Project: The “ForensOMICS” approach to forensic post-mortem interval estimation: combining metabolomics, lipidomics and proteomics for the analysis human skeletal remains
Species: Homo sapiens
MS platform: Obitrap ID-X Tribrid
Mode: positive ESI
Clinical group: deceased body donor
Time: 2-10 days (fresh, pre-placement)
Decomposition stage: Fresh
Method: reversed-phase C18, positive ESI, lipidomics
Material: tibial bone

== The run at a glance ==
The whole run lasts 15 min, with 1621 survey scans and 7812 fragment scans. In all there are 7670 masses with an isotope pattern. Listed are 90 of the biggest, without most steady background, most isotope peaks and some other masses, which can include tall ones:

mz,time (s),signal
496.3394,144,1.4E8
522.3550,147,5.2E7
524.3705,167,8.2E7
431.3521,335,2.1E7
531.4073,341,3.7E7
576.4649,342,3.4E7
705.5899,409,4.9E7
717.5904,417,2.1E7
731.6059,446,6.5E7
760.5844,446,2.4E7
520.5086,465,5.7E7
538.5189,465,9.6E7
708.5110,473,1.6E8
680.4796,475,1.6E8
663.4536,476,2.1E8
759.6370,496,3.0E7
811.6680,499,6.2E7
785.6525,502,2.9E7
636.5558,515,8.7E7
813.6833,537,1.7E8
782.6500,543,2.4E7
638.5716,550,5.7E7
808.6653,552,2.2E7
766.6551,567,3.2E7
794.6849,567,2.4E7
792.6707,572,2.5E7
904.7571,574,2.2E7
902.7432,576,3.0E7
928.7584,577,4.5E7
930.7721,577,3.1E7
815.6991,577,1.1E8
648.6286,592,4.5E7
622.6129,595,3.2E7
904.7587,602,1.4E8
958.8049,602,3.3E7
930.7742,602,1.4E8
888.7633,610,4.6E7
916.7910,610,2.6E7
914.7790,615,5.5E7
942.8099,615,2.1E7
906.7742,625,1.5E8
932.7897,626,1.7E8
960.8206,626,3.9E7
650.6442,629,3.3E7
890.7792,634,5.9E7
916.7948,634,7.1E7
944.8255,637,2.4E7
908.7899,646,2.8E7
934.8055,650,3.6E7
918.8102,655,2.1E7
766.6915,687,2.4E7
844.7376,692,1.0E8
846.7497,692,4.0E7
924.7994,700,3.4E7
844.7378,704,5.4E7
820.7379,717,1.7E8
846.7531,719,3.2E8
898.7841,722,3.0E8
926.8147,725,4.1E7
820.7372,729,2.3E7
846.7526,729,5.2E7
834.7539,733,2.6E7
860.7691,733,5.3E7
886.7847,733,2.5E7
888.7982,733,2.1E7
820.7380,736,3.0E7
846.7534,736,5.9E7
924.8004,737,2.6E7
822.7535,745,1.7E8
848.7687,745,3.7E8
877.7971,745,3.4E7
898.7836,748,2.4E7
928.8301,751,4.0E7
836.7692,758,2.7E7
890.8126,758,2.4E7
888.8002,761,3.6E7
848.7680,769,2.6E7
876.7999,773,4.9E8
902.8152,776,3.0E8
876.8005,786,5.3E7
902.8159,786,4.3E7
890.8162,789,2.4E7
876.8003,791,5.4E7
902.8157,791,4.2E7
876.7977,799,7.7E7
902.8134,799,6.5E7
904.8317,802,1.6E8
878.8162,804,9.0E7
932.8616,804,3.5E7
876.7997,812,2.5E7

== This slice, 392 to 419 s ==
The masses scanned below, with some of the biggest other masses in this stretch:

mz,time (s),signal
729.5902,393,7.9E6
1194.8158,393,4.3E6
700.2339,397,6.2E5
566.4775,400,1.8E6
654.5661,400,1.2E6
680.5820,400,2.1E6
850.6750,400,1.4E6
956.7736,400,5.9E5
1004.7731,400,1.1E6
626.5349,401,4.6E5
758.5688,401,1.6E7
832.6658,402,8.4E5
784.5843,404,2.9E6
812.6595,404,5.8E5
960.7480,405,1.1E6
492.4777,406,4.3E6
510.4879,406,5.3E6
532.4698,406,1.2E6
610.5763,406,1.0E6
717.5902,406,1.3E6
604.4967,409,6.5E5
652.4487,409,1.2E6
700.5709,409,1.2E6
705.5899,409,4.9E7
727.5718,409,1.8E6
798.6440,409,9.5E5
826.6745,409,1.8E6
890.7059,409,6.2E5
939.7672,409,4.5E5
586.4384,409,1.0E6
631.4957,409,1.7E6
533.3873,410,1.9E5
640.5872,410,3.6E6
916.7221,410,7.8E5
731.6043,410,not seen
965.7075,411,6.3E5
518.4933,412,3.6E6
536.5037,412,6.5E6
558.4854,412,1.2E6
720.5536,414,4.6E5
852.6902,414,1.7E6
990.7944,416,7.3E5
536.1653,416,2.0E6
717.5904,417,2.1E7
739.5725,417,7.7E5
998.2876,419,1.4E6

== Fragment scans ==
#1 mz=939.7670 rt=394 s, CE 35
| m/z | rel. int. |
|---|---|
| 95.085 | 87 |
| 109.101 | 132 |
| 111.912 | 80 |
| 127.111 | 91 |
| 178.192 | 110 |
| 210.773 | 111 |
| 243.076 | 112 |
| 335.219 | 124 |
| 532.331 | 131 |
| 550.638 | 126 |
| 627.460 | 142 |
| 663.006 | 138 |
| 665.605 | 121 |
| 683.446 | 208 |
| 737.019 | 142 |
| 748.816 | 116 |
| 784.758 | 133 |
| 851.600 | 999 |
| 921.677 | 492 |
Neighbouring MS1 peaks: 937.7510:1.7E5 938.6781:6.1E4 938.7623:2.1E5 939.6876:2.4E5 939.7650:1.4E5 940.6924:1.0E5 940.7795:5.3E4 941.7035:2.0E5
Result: By mass alone: 109.101 C8H13+, 95.085 C7H11+. The spectrum may be mixed.

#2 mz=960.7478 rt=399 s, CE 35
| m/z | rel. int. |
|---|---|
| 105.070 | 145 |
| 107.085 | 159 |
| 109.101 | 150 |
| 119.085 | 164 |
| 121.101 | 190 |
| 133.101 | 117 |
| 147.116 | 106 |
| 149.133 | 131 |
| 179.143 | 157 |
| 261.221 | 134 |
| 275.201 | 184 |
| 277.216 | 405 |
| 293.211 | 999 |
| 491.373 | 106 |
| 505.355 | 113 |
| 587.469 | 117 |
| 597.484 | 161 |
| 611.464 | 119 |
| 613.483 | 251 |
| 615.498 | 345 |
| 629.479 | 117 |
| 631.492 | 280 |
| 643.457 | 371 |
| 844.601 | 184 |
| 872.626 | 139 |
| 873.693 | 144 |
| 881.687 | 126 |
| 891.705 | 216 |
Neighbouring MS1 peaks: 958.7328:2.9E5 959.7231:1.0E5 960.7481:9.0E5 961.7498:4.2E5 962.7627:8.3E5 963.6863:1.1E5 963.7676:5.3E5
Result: By mass alone: 149.133 C11H17+, 147.116 C11H15+, 133.101 C10H13+, 121.101 C9H13+, 119.085 C9H11+, 109.101 C8H13+, 107.085 C8H11+, 105.070 C8H9+.

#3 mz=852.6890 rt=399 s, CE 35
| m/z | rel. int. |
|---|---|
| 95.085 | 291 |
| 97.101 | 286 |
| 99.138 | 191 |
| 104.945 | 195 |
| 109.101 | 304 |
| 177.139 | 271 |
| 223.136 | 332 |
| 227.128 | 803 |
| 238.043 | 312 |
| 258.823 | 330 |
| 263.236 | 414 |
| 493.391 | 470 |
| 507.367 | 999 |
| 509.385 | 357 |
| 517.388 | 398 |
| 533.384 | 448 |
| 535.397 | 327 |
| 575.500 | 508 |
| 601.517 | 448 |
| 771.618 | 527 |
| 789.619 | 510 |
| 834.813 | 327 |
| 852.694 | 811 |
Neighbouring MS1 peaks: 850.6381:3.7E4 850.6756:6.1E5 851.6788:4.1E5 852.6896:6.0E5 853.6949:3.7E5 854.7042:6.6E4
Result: Best ion formula, uncertain: C50H94NO9+. Confidence 0.65.
Fragment ions:
852.694 precursor
789.619 C48H85O8+
601.517 C39H69O4+
575.500 C37H67O4+
535.397 C32H55O6+
507.367 C30H51O6+
263.236 C18H31O+
227.128 C12H19O4+
109.101 C8H13+
97.101 C7H13+
95.085 C7H11+

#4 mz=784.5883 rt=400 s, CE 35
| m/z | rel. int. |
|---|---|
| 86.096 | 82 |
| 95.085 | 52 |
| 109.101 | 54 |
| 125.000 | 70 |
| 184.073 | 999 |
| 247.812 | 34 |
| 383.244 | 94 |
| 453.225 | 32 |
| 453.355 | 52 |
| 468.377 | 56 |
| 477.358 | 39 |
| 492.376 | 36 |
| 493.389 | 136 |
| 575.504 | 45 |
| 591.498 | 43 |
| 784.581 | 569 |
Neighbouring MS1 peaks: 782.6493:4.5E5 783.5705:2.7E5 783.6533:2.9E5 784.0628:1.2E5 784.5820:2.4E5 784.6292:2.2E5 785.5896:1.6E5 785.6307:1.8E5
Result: By mass alone: 109.101 C8H13+, 95.085 C7H11+, 86.096 C5H12N+. The spectrum may be mixed.

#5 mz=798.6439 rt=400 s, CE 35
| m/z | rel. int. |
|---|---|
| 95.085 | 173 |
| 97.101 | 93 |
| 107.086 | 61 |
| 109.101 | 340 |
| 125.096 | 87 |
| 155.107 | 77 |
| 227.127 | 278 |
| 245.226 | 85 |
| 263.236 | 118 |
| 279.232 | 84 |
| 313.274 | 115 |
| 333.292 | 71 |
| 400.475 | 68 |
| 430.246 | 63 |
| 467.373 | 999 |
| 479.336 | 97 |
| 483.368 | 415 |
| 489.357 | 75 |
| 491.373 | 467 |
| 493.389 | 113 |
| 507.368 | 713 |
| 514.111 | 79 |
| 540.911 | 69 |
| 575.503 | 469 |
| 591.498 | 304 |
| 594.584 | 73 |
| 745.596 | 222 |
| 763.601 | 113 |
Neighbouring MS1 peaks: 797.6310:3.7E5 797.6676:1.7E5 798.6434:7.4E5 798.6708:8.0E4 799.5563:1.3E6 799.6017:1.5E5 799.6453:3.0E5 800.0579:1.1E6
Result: Best ion formula, uncertain: C46H88NO9+.
Fragment ions:
745.596 C46H81O7+ (2 H2O + NH3 lost)
591.498 C37H67O5+
575.503 C37H67O4+
493.389 C30H53O5+
483.368 C28H51O6+
467.373 C28H51O5+
313.274 C19H37O3+
279.232 C18H31O2+
263.236 C18H31O+
245.226 C18H29+
227.127 C12H19O4+
155.107 C9H15O2+
125.096 C8H13O+
109.101 C8H13+
107.086 C8H11+
97.101 C7H13+
95.085 C7H11+

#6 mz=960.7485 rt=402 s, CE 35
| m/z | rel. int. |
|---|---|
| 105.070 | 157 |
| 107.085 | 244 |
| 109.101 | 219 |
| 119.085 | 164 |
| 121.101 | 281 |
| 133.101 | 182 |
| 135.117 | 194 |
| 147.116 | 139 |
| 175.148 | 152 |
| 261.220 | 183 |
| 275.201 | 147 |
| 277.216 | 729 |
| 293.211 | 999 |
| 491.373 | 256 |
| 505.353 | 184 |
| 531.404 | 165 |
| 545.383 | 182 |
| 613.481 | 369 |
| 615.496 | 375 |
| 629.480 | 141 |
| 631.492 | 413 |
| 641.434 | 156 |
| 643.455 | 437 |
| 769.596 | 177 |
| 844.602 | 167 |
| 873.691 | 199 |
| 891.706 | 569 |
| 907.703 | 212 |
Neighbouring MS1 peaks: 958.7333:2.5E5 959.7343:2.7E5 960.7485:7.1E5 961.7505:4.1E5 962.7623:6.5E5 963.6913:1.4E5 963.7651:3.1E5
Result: By mass alone: 147.116 C11H15+, 135.117 C10H15+, 133.101 C10H13+, 121.101 C9H13+, 119.085 C9H11+, 109.101 C8H13+, 107.085 C8H11+, 105.070 C8H9+.

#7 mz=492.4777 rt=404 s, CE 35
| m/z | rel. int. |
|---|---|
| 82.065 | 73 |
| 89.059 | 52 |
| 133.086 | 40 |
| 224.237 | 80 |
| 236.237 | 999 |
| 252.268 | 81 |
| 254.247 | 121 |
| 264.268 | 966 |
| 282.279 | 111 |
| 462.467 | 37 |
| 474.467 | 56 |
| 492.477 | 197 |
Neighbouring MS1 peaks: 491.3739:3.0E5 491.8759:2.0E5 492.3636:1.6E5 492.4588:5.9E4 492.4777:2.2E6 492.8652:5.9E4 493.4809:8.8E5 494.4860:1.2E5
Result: Composition C32H62NO2+; not identified further. Confidence 1.00. Class: Sphingolipids.
Fragment ions:
492.477 precursor
474.467 C32H60NO+ (H2O lost)
282.279 C18H36NO+
264.268 C18H34N+
254.247 C16H32NO+
252.268 C17H34N+
236.237 C16H30N+
224.237 C15H30N+
82.065 C5H8N+

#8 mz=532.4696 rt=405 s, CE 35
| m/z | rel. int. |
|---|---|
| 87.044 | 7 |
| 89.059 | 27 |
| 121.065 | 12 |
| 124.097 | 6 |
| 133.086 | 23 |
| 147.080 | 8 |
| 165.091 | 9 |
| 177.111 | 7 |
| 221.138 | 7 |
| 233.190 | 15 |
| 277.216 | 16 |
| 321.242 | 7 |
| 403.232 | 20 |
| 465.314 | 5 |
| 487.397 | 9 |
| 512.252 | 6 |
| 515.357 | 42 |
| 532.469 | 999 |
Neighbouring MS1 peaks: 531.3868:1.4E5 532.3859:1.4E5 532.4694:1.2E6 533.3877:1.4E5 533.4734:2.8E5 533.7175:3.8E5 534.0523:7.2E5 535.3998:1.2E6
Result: Composition C32H63NNaO3+; not identified further. Confidence 0.98. Class: Sphingolipids. Another ion of the same compound would help confirm this.
Fragment ions:
532.469 precursor
277.216 C18H29O2+
233.190 C16H25O+
165.091 C10H13O2+
147.080 C10H11O+
121.065 C8H9O+
87.044 C4H7O2+

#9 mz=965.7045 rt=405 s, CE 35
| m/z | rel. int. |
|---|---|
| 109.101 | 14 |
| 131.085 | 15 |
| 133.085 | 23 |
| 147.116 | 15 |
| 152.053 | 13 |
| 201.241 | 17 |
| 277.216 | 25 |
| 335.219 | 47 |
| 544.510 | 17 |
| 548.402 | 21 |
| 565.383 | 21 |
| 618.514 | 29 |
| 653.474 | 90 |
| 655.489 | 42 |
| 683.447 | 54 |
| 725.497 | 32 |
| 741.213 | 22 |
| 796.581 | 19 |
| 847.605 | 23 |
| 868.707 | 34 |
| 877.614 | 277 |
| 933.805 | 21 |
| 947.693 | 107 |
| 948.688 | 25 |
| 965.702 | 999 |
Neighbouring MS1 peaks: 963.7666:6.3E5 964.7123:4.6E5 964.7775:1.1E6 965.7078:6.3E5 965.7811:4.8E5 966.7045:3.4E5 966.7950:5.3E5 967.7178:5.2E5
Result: Losses from the precursor: H2O to 947.693. By mass alone: 147.116 C11H15+, 133.085 C6H13O3+, 131.085 C10H11+, 109.101 C8H13+.

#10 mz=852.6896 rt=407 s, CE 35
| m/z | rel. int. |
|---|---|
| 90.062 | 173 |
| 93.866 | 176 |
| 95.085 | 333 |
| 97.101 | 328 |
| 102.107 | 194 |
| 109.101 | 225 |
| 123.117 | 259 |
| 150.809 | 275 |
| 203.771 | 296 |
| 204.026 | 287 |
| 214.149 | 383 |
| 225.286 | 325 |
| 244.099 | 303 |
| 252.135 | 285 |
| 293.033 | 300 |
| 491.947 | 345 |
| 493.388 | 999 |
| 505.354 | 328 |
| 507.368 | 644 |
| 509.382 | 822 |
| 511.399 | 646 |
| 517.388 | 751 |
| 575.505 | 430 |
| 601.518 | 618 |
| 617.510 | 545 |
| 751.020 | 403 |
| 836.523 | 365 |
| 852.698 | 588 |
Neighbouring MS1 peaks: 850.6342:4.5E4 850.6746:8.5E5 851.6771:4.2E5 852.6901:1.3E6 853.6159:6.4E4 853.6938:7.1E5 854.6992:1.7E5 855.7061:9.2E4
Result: By mass alone: 123.117 C9H15+, 109.101 C8H13+, 97.101 C7H13+, 95.085 C7H11+.

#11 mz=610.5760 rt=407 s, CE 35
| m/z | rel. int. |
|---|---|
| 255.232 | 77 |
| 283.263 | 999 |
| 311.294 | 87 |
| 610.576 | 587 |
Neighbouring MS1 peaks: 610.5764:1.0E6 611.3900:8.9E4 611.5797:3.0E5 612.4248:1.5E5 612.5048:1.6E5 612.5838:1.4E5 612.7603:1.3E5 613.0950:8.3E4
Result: Best ion formula, uncertain: C38H76NO4+. Confidence 0.82.
Fragment ions:
610.576 precursor
311.294 C20H39O2+
283.263 C18H35O2+
255.232 C16H31O2+

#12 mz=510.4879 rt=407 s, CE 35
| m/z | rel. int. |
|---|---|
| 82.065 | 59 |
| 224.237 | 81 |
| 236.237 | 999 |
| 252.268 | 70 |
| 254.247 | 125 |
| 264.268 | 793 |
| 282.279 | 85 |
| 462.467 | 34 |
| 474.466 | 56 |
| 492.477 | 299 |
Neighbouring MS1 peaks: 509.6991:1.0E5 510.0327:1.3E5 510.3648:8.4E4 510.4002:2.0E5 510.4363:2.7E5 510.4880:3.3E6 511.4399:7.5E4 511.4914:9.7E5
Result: Lipid: Cer 32:1;O2 (C32H63NO3, [M+H]+).
Fragment ions:
492.477 C32H62NO2+ (H2O lost)
474.466 C32H60NO+ (2 H2O lost)
282.279 C18H36NO+
264.268 C18H34N+
254.247 C16H32NO+
252.268 C17H34N+
236.237 C16H30N+
224.237 C15H30N+
82.065 C5H8N+

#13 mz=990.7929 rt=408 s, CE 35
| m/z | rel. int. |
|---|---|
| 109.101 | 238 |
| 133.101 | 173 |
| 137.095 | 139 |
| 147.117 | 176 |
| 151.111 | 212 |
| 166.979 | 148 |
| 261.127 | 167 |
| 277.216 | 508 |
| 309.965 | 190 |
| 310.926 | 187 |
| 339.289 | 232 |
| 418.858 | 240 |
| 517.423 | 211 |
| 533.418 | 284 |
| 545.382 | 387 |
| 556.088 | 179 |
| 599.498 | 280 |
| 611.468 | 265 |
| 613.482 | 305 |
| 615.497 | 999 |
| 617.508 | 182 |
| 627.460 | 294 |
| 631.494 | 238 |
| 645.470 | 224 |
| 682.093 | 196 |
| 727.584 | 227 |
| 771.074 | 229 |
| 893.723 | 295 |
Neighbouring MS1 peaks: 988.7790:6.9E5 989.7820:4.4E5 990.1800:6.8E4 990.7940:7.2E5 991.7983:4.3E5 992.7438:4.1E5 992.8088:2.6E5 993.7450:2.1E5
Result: By mass alone: 151.111 C10H15O+, 147.117 C11H15+, 133.101 C10H13+, 109.101 C8H13+.

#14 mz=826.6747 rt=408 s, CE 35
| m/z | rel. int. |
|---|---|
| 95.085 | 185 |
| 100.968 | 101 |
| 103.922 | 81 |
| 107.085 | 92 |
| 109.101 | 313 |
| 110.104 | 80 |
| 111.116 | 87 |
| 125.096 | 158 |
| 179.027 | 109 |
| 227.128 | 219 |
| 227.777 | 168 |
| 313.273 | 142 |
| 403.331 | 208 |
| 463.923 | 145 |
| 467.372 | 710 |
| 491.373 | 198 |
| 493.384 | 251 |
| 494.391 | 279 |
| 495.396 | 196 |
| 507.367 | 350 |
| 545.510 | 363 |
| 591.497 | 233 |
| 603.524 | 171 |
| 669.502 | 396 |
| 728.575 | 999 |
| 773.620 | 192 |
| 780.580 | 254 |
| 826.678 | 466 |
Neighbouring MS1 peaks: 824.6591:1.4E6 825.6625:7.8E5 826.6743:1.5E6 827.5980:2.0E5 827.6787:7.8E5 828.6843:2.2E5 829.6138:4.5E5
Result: By mass alone: 125.096 C8H13O+, 111.116 C8H15+, 109.101 C8H13+, 107.085 C8H11+, 95.085 C7H11+.

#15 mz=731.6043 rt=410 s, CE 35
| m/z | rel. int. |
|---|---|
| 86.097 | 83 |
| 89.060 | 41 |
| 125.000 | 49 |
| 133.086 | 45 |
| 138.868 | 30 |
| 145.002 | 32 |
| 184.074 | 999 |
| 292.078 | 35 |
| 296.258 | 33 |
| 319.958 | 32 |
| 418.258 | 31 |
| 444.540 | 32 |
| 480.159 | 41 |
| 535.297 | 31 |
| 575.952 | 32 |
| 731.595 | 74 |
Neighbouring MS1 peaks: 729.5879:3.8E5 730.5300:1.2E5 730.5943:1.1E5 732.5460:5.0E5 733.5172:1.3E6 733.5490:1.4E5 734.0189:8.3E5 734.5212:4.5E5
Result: Composition C41H84N2O6P+; not identified further. Confidence 1.00. Class: Sphingolipids.
Fragment ions:
125.000 C2H6O4P+
86.097 C5H12N+

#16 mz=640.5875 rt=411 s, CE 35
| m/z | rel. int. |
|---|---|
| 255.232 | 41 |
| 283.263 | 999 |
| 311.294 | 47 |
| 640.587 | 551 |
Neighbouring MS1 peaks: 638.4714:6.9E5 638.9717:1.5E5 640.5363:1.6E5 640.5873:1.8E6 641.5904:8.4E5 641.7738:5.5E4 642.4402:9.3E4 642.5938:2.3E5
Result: Best ion formula, uncertain: C39H78NO5+.
Fragment ions:
640.587 precursor
311.294 C20H39O2+
283.263 C18H35O2+
255.232 C16H31O2+

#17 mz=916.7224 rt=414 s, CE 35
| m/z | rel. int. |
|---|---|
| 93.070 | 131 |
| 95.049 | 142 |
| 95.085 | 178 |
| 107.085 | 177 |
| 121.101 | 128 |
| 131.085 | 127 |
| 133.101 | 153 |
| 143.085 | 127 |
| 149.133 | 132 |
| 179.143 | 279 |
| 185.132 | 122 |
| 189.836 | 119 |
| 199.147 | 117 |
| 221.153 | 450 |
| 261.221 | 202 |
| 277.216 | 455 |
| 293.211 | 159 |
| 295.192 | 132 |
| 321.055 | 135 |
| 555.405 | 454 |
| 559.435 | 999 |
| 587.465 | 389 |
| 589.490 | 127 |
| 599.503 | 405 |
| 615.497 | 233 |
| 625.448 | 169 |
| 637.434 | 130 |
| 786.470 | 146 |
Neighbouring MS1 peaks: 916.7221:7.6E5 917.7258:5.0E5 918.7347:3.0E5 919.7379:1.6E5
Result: Best ion formula, uncertain: C55H98NO9+.
Fragment ions:
615.497 C39H67O5+
599.503 C39H67O4+
587.465 C37H63O5+
559.435 C35H59O5+
555.405 C35H55O5+
295.192 C20H25NO+•
293.211 C18H29O3+
277.216 C18H29O2+
261.221 C18H29O+
221.153 C14H21O2+
199.147 C15H19+
185.132 C14H17+
179.143 C12H19O+
149.133 C11H17+
143.085 C11H11+
133.101 C10H13+
131.085 C10H11+
121.101 C9H13+
107.085 C8H11+
95.085 C7H11+
95.049 C6H7O+
93.070 C7H9+

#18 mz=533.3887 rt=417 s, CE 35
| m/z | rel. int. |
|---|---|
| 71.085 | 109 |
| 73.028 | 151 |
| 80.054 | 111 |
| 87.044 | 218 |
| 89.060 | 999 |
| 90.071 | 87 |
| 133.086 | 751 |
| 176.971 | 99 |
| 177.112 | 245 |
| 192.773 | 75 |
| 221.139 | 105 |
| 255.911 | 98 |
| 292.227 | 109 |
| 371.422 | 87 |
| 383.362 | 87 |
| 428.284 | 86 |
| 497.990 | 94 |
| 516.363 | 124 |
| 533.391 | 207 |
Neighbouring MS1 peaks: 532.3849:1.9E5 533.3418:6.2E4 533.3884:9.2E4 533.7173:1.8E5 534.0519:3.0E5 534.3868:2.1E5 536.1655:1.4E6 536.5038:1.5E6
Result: By mass alone: 133.086 C6H13O3+, 89.060 C4H9O2+, 87.044 C4H7O2+, 73.028 C3H5O2+, 71.085 C5H11+. Commonly read as 133.086 (polyethylene glycol unit), 89.060 (polyethylene glycol unit), though other structures fit. The spectrum may be mixed.

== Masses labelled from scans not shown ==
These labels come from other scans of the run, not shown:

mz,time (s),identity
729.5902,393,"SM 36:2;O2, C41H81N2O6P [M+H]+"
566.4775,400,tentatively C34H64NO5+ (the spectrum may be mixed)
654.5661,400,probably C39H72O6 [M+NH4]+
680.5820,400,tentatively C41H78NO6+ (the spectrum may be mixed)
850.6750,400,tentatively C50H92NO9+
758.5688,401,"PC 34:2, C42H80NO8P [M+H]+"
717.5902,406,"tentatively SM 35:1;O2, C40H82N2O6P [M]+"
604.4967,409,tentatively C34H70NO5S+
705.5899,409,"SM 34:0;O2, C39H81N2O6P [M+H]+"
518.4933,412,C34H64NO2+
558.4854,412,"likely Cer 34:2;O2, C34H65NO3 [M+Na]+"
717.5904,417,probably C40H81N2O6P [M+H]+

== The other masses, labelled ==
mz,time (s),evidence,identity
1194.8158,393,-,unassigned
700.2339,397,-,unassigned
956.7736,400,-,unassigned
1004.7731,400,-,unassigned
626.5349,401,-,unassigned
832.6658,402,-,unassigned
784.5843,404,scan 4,unassigned
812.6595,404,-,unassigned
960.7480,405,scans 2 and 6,unassigned
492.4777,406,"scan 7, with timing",probably [M+H-H2O]+ of the molecule that gives 510.4879 (Cer 32:1;O2)
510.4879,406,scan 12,"Cer 32:1;O2, C32H63NO3 [M+H]+"
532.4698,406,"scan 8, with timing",probably [M+Na]+ of the molecule that gives 510.4879 (Cer 32:1;O2)
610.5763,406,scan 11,tentatively C38H76NO4+
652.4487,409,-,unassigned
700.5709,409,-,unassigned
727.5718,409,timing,probably [M+Na]+ of the molecule that gives 705.5899 (SM 34:0;O2)
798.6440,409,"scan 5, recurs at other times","tentatively C46H88NO9+ (perhaps background, or a peak's tail)"
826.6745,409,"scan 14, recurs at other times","unassigned (perhaps background, or a peak's tail)"
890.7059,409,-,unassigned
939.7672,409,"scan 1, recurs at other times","unassigned (perhaps background, or a peak's tail)"
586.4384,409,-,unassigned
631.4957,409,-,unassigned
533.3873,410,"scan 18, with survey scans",probably an isotope peak of 531.3868
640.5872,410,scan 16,tentatively C39H78NO5+
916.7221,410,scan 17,tentatively C55H98NO9+
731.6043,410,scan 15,"C41H84N2O6P+ (not in the survey scan, so doubtful)"
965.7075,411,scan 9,unassigned
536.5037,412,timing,probably [M+H]+ of the molecule that gives 558.4854 (likely Cer 34:2;O2)
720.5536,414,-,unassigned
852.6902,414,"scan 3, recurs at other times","tentatively C50H94NO9+ (perhaps background, or a peak's tail)"
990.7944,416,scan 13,unassigned
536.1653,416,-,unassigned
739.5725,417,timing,probably [M+Na]+ of the molecule that gives 717.5904 (C40H81N2O6P)
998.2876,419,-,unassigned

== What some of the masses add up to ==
- At 406 s, 3 masses probably come from one molecule, Cer 32:1;O2 (C32H63NO3): 510.4879 [M+H]+, 532.4698 [M+Na]+ and 492.4777 [M+H-H2O]+.
- At 409 s, 2 masses probably come from one molecule, SM 34:0;O2 (C39H81N2O6P): 705.5899 [M+H]+ and 727.5718 [M+Na]+.
- At 412 s, 2 masses probably come from one molecule, likely Cer 34:2;O2 (C34H65NO3): 558.4854 [M+Na]+ and 536.5037 [M+H]+.
- At 417 s, 2 masses probably come from one molecule, C40H81N2O6P: 717.5904 [M+H]+ and 739.5725 [M+Na]+.